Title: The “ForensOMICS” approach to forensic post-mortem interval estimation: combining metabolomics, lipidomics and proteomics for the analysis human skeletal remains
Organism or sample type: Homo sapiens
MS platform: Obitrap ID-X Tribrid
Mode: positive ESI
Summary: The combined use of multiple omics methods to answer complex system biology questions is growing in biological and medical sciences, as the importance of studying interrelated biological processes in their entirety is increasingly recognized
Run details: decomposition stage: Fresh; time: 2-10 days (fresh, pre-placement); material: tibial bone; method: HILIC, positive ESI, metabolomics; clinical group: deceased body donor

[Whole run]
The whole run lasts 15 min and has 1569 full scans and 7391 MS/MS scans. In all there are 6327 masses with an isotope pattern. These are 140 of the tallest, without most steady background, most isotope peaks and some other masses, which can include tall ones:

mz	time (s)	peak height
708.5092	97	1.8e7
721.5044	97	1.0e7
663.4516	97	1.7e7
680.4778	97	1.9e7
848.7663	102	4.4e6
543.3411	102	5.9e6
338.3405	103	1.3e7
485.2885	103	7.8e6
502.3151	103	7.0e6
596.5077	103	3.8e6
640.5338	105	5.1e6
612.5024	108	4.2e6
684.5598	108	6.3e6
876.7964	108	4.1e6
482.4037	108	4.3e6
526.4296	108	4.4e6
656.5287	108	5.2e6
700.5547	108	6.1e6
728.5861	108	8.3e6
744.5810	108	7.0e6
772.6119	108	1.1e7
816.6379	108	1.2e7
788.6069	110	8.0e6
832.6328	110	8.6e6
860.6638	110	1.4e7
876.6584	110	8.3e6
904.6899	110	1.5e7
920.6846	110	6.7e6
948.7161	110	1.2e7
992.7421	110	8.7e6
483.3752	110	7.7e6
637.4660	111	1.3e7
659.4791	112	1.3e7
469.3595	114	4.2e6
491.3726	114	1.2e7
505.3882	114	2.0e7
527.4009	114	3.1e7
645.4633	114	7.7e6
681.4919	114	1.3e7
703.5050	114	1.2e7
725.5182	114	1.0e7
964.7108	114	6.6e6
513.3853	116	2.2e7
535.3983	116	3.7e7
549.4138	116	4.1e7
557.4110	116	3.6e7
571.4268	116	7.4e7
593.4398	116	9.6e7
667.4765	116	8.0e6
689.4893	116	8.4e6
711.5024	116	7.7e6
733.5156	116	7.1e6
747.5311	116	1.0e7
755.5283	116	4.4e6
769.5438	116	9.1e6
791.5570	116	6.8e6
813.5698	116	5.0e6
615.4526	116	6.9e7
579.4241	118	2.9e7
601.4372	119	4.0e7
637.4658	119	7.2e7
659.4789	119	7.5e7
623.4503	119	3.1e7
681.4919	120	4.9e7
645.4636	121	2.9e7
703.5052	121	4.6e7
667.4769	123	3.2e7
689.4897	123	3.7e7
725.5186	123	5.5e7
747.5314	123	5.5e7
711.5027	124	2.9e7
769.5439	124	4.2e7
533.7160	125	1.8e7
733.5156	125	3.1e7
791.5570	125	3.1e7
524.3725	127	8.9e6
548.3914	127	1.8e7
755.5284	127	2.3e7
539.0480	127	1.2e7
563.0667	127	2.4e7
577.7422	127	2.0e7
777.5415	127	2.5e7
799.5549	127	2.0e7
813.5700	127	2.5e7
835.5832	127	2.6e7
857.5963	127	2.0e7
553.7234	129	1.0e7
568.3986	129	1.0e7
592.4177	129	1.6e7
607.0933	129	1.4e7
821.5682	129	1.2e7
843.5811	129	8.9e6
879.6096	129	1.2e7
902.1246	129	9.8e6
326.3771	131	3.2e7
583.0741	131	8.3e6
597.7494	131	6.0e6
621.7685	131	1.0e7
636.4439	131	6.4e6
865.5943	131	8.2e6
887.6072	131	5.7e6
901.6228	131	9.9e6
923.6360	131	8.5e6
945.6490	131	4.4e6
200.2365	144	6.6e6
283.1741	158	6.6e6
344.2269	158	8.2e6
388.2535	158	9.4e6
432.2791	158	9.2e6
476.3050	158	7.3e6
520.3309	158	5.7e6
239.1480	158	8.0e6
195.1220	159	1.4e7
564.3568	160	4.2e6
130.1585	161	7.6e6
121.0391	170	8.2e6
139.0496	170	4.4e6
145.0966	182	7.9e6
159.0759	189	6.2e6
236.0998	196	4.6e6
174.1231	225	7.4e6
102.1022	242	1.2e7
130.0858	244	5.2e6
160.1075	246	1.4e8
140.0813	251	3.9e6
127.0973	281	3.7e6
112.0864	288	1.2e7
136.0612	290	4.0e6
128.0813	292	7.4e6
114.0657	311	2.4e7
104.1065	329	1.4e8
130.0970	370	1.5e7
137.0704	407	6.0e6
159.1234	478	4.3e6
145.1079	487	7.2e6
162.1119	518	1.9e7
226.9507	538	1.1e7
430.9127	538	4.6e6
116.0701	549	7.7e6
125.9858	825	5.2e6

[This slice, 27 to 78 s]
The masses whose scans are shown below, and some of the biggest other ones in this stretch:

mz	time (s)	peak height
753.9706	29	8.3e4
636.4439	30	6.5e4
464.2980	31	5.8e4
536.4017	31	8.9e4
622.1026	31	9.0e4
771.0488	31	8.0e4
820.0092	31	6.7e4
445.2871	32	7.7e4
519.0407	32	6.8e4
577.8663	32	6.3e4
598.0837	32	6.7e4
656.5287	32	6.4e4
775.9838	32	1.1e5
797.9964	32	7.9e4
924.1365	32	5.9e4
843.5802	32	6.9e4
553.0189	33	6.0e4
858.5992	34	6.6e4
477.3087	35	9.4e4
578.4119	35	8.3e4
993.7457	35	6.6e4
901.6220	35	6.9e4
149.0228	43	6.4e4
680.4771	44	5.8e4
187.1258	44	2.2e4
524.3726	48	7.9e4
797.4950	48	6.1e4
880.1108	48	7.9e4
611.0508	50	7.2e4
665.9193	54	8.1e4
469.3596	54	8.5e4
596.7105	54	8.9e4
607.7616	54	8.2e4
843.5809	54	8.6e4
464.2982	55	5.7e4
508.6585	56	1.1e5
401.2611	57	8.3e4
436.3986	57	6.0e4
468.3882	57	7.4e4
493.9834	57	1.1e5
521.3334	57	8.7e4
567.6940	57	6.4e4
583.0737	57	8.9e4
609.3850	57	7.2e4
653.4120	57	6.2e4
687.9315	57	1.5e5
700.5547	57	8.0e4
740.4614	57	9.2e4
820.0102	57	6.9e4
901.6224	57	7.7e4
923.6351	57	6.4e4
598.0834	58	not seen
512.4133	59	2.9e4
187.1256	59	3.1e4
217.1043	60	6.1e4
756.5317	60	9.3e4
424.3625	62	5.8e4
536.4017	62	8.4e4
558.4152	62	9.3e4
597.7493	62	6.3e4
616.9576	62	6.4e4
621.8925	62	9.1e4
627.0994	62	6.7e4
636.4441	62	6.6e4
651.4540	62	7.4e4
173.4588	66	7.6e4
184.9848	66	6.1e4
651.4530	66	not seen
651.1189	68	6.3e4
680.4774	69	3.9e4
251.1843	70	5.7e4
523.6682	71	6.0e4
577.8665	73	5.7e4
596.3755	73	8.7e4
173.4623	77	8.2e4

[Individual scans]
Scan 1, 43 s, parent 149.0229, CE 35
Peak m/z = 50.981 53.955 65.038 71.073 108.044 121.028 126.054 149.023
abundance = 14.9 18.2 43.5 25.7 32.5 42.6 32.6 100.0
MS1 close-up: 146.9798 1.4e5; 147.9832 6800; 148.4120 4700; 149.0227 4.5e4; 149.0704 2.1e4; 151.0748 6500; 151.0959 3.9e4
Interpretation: Ion formula C8H5O3+; adduct and structure open. May be an in-source fragment.

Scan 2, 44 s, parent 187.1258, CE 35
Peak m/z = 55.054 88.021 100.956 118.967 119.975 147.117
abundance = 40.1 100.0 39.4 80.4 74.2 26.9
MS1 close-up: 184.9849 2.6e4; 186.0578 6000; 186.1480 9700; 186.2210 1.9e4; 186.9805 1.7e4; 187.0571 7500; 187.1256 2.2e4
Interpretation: Ion formula C9H19N2S+; adduct and structure open. This scan alone may not settle the call. Some main peaks are unassigned, so the spectrum may be mixed. The spectrum may be mixed.

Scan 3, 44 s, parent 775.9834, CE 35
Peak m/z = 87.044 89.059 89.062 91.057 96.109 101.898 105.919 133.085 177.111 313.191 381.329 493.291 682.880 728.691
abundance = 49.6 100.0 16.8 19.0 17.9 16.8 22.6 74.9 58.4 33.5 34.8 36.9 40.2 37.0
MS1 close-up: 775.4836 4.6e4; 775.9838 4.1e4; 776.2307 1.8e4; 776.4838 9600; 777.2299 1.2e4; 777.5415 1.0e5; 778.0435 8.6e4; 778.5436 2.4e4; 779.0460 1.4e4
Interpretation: Not annotated. The spectrum may be mixed.

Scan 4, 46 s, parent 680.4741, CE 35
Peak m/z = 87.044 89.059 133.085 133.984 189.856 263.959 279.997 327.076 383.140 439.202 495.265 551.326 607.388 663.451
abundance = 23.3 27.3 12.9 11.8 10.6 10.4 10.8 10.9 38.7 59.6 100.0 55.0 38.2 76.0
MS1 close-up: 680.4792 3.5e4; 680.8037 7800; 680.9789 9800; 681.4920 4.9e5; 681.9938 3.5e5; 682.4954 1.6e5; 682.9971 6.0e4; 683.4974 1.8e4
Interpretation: Tentative composition C42H67NO4P+.

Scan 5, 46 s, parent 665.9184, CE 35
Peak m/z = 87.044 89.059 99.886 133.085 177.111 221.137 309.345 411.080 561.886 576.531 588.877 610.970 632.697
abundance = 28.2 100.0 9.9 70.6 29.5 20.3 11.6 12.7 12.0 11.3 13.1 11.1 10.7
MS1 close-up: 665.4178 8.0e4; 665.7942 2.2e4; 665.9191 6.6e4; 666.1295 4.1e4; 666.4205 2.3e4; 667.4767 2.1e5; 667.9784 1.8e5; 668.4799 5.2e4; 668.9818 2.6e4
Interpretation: No annotation. The spectrum may be mixed.

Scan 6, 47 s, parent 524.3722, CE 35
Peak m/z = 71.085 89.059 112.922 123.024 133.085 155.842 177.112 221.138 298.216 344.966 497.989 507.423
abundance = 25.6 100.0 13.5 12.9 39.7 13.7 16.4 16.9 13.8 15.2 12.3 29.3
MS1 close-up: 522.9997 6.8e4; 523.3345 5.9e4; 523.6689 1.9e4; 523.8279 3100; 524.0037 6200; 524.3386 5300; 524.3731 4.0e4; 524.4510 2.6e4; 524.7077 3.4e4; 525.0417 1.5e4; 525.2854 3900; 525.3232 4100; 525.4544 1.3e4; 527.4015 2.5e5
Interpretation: No confident match or formula. The spectrum may be mixed.

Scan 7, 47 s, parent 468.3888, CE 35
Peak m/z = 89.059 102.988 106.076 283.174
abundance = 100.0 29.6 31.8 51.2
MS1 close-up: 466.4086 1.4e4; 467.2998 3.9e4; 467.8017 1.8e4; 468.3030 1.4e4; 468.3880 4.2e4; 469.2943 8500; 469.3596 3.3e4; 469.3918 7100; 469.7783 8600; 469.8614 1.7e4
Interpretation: C24H54NO7+; most likely C24H50O7 as [M+NH4]+. No structure assigned. This scan alone may not settle the call.
Candidates for C24H50O7 [M+NH4]+, with the chance of each:
  Hexaethylene glycol monododecyl ether, CCCCCCCCCCCCOCCOCCOCCOCCOCCOCCO 10%
  CCCCCCCCCCC(C)OCCOCCOCCOCCOCCOCCO (in silico) 7%
  CC(C)CC(C)CC(CC(C)C)OCCOCCOCCOCCOCCOCCO 3%
  none of these 80%
Peak assignments:
  283.174 C12H27O7+

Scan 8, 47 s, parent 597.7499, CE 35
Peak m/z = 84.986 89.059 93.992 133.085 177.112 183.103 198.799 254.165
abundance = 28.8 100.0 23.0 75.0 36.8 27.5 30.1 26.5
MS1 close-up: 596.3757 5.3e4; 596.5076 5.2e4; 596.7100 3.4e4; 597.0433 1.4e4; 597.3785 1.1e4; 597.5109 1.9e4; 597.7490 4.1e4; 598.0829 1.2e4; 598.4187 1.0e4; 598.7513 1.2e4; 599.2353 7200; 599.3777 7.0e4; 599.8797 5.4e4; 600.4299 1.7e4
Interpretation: No annotation. The spectrum may be mixed.

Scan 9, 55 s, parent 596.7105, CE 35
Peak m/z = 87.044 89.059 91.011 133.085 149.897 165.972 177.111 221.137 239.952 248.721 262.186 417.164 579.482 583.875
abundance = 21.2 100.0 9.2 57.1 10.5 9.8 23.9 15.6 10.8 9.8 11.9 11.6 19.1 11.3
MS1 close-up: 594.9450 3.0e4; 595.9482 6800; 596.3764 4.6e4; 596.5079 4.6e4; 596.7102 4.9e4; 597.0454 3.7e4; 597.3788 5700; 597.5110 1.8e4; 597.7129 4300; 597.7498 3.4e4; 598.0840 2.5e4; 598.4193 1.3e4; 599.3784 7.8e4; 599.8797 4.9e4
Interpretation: Unknown. The spectrum may be mixed.

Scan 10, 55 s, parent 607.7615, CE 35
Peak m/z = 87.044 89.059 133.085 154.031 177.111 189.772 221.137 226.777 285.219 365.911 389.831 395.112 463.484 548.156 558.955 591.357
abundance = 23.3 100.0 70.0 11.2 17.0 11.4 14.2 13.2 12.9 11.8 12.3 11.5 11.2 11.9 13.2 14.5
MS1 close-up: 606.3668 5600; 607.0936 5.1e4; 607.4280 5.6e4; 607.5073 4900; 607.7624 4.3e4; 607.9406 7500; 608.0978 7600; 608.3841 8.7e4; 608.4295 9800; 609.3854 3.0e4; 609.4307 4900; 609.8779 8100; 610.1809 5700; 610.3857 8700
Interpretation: Unassigned. The spectrum may be mixed.

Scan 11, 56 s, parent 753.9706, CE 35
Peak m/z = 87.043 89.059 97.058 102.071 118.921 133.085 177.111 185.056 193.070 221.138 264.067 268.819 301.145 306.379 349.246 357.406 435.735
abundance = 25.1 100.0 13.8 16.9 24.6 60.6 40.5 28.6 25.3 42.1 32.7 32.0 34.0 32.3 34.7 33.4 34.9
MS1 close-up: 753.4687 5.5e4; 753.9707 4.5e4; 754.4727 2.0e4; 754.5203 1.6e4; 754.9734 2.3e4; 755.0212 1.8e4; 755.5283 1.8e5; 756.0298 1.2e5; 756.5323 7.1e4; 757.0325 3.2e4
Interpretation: No confident match or formula. The spectrum may be mixed.

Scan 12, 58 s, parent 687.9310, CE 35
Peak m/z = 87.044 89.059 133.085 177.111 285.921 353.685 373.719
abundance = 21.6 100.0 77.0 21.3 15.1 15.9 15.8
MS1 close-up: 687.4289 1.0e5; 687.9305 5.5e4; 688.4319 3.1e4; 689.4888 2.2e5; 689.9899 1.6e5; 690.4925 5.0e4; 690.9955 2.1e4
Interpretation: Unknown. The spectrum may be mixed.

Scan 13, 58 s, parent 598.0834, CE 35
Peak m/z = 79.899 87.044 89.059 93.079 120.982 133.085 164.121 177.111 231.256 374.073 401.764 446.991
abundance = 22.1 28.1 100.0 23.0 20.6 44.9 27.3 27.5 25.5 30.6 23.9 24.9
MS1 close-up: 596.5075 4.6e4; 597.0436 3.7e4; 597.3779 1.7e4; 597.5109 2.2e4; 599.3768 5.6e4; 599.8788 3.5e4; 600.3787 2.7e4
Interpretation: Unassigned.

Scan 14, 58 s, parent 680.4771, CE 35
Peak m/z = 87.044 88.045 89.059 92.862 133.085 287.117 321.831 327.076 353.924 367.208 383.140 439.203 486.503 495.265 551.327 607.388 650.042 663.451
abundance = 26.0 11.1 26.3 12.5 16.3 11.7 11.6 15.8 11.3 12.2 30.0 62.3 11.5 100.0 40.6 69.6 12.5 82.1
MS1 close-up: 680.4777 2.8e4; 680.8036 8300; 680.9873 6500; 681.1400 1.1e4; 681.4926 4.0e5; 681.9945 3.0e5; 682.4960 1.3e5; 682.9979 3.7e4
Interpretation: Tentative composition C42H67NO4P+.

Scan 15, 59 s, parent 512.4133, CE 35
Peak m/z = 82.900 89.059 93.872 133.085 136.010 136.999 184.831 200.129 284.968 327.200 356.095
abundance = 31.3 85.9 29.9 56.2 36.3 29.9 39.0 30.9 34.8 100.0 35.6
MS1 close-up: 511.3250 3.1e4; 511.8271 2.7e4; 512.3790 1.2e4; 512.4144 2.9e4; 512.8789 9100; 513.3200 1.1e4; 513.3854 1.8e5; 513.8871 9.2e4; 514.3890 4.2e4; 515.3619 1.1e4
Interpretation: C26H58NO8+; most likely C26H54O8 as [M+NH4]+. No structure assigned. The spectrum may be mixed.

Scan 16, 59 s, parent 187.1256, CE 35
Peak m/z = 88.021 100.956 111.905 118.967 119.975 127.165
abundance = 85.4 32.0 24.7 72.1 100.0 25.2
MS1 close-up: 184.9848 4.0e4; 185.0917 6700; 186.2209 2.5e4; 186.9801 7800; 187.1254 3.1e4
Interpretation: Tentative composition C9H19N2S+. Some main peaks are unassigned, so the spectrum may be mixed.

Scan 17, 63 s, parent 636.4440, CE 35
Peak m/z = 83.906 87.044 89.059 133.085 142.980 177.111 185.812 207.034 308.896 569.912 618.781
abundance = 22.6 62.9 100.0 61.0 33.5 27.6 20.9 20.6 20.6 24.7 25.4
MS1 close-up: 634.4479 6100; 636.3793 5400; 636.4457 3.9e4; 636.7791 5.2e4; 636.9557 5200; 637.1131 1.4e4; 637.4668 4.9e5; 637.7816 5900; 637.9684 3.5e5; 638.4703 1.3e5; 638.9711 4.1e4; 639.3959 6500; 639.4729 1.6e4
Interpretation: Unknown. The spectrum may be mixed.

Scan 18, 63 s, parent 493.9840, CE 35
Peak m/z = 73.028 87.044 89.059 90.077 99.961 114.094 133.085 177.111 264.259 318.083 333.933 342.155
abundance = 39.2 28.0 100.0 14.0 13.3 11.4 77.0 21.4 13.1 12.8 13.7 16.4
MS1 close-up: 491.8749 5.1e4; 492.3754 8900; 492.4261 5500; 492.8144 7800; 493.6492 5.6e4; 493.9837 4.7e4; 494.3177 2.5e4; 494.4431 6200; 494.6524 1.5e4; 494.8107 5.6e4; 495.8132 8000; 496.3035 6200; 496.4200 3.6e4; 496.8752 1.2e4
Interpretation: No annotation. The spectrum may be mixed.

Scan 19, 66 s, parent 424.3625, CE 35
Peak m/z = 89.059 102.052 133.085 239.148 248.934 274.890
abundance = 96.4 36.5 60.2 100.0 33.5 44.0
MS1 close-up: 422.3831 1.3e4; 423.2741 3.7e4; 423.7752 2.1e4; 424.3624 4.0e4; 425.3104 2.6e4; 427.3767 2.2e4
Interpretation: [M+NH4]+ of C22H46O6; probably Laureth-5, CCCCCCCCCCCCOCCOCCOCCOCCOCCO or a near isomer.
Candidates for C22H46O6 [M+NH4]+, with the chance of each:
  Laureth-5, CCCCCCCCCCCCOCCOCCOCCOCCOCCO 41%
  CCCCCCCCCCC(C)OCCOCCOCCOCCOCCO 6%
  CCCCCCCCC(C)CCOCCOCCOCCOCCOCCO 4%
  none of these 49%
Peak assignments:
  239.148 C10H23O6+

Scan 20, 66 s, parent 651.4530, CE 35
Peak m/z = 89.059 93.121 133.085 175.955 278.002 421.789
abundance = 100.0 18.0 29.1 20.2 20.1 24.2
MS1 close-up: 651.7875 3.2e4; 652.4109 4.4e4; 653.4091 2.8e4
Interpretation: No confident match or formula.

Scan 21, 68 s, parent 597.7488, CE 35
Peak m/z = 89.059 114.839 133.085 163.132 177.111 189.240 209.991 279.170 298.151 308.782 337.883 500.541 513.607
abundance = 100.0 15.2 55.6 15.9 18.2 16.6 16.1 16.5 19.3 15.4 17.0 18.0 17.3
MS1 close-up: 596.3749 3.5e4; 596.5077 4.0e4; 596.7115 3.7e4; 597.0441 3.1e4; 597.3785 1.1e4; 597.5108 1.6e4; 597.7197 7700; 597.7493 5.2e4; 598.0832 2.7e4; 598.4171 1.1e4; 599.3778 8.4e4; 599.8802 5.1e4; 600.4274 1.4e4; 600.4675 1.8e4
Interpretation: Unknown. The spectrum may be mixed.

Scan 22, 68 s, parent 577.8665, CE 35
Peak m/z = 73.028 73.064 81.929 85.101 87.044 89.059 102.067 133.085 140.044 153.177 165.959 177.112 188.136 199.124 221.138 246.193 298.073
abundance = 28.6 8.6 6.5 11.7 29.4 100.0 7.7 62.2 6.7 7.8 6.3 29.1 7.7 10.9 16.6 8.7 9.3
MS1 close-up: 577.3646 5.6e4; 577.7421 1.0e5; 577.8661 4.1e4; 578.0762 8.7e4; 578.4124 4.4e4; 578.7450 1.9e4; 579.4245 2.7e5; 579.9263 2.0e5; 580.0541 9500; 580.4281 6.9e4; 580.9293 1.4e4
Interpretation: No annotation. The spectrum may be mixed.

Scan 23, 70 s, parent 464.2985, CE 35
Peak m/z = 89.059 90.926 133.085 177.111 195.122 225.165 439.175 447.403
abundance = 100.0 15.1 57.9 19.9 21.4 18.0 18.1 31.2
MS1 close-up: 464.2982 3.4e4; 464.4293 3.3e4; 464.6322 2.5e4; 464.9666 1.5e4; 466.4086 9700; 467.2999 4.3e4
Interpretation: Tentative composition C26H42NO6+. This scan alone may not settle the call. The spectrum may be mixed.
Peak assignments:
  195.122 C8H19O5+

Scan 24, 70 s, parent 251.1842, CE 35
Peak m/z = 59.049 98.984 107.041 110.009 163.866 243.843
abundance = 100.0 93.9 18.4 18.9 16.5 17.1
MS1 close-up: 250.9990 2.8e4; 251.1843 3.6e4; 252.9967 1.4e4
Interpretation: Ion formula C12H27O5+; adduct and structure open. This scan alone may not settle the call. Some main peaks are unassigned, so the spectrum may be mixed.

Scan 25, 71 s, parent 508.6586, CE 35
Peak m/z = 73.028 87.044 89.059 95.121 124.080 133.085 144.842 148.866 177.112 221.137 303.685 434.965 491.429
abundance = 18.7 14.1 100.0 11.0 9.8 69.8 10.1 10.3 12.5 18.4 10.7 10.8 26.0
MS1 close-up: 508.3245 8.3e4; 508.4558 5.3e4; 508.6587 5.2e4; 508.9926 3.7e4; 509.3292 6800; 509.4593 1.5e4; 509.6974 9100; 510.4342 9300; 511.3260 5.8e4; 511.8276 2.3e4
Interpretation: Not annotated. The spectrum may be mixed.

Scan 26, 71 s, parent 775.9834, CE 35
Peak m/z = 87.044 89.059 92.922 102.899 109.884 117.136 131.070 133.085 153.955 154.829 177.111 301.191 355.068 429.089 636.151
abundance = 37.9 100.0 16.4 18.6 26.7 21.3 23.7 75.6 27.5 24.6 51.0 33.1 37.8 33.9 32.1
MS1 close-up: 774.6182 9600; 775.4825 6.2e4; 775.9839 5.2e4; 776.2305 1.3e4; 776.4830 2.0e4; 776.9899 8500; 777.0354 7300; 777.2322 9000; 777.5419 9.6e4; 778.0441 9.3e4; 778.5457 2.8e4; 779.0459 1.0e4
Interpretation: Unknown. The spectrum may be mixed.

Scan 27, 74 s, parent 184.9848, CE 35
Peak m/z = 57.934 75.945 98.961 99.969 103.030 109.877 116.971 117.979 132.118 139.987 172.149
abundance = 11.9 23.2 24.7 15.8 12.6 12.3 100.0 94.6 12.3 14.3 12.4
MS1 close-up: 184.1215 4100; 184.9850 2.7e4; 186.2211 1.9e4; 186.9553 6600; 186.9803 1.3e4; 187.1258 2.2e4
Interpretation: Reads as inorganic or metal-containing ion.

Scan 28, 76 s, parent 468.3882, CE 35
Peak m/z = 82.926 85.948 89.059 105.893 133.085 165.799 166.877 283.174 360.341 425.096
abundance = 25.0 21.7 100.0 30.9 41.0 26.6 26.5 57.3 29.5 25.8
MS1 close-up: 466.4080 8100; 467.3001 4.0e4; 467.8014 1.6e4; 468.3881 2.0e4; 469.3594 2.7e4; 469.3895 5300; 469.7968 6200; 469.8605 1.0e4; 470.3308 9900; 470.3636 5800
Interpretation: C24H54NO7+; most likely C24H50O7 as [M+NH4]+. No structure assigned. This scan alone may not settle the call.
Candidates for C24H50O7 [M+NH4]+, with the chance of each:
  Hexaethylene glycol monododecyl ether, CCCCCCCCCCCCOCCOCCOCCOCCOCCOCCO 10%
  CCCCCCCCCCC(C)OCCOCCOCCOCCOCCOCCO (in silico) 7%
  CC(C)CC(C)CC(CC(C)C)OCCOCCOCCOCCOCCOCCO 3%
  none of these 80%
Peak assignments:
  283.174 C12H27O7+

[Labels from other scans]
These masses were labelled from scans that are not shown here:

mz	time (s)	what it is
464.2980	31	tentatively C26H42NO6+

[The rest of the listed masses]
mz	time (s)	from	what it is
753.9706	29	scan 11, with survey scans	probably an isotope peak of 753.4689
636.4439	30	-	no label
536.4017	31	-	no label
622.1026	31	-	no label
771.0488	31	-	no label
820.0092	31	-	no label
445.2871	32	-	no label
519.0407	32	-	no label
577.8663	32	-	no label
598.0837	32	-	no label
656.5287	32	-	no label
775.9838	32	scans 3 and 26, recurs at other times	no label (perhaps background, or a peak's tail)
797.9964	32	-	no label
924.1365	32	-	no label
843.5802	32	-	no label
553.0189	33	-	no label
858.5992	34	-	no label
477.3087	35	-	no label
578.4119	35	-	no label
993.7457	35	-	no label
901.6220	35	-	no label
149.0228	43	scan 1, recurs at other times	probably C8H5O3+ (perhaps background, or a peak's tail)
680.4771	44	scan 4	tentatively C42H67NO4P+
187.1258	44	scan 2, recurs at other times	probably C9H19N2S+ (the spectrum may be mixed) (perhaps background, or a peak's tail)
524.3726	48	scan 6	no label
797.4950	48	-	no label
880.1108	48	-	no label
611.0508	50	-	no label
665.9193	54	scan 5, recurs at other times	no label (perhaps background, or a peak's tail)
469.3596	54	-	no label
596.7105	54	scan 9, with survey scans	probably an isotope peak of 596.3759
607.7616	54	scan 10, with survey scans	probably an isotope peak of 607.0930
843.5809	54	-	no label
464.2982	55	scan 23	tentatively C26H42NO6+ (the spectrum may be mixed)
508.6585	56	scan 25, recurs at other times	no label (perhaps background, or a peak's tail)
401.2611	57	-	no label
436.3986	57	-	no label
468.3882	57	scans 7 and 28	probably C24H50O7 [M+NH4]+
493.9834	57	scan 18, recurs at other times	no label (perhaps background, or a peak's tail)
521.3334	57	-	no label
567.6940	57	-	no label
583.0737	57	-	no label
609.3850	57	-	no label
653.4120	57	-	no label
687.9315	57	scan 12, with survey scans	probably an isotope peak of 687.4299
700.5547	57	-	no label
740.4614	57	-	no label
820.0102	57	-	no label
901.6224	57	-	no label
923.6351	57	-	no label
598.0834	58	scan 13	no label
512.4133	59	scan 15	probably C26H54O8 [M+NH4]+ (the spectrum may be mixed)
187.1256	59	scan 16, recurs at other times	tentatively C9H19N2S+ (the spectrum may be mixed) (perhaps background, or a peak's tail)
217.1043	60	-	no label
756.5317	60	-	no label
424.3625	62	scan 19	likely Laureth-5 or an isomer, C22H46O6 [M+NH4]+, usually a lab contaminant
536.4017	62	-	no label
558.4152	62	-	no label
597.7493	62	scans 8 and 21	no label
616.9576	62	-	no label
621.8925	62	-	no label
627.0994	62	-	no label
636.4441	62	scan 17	no label
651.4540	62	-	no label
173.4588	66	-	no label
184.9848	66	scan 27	probably an inorganic or metal-containing ion
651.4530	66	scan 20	no label
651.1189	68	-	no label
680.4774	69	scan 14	tentatively C42H67NO4P+
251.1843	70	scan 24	probably C12H27O5+ (the spectrum may be mixed)
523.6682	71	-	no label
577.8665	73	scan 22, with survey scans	probably an isotope peak of 577.3647
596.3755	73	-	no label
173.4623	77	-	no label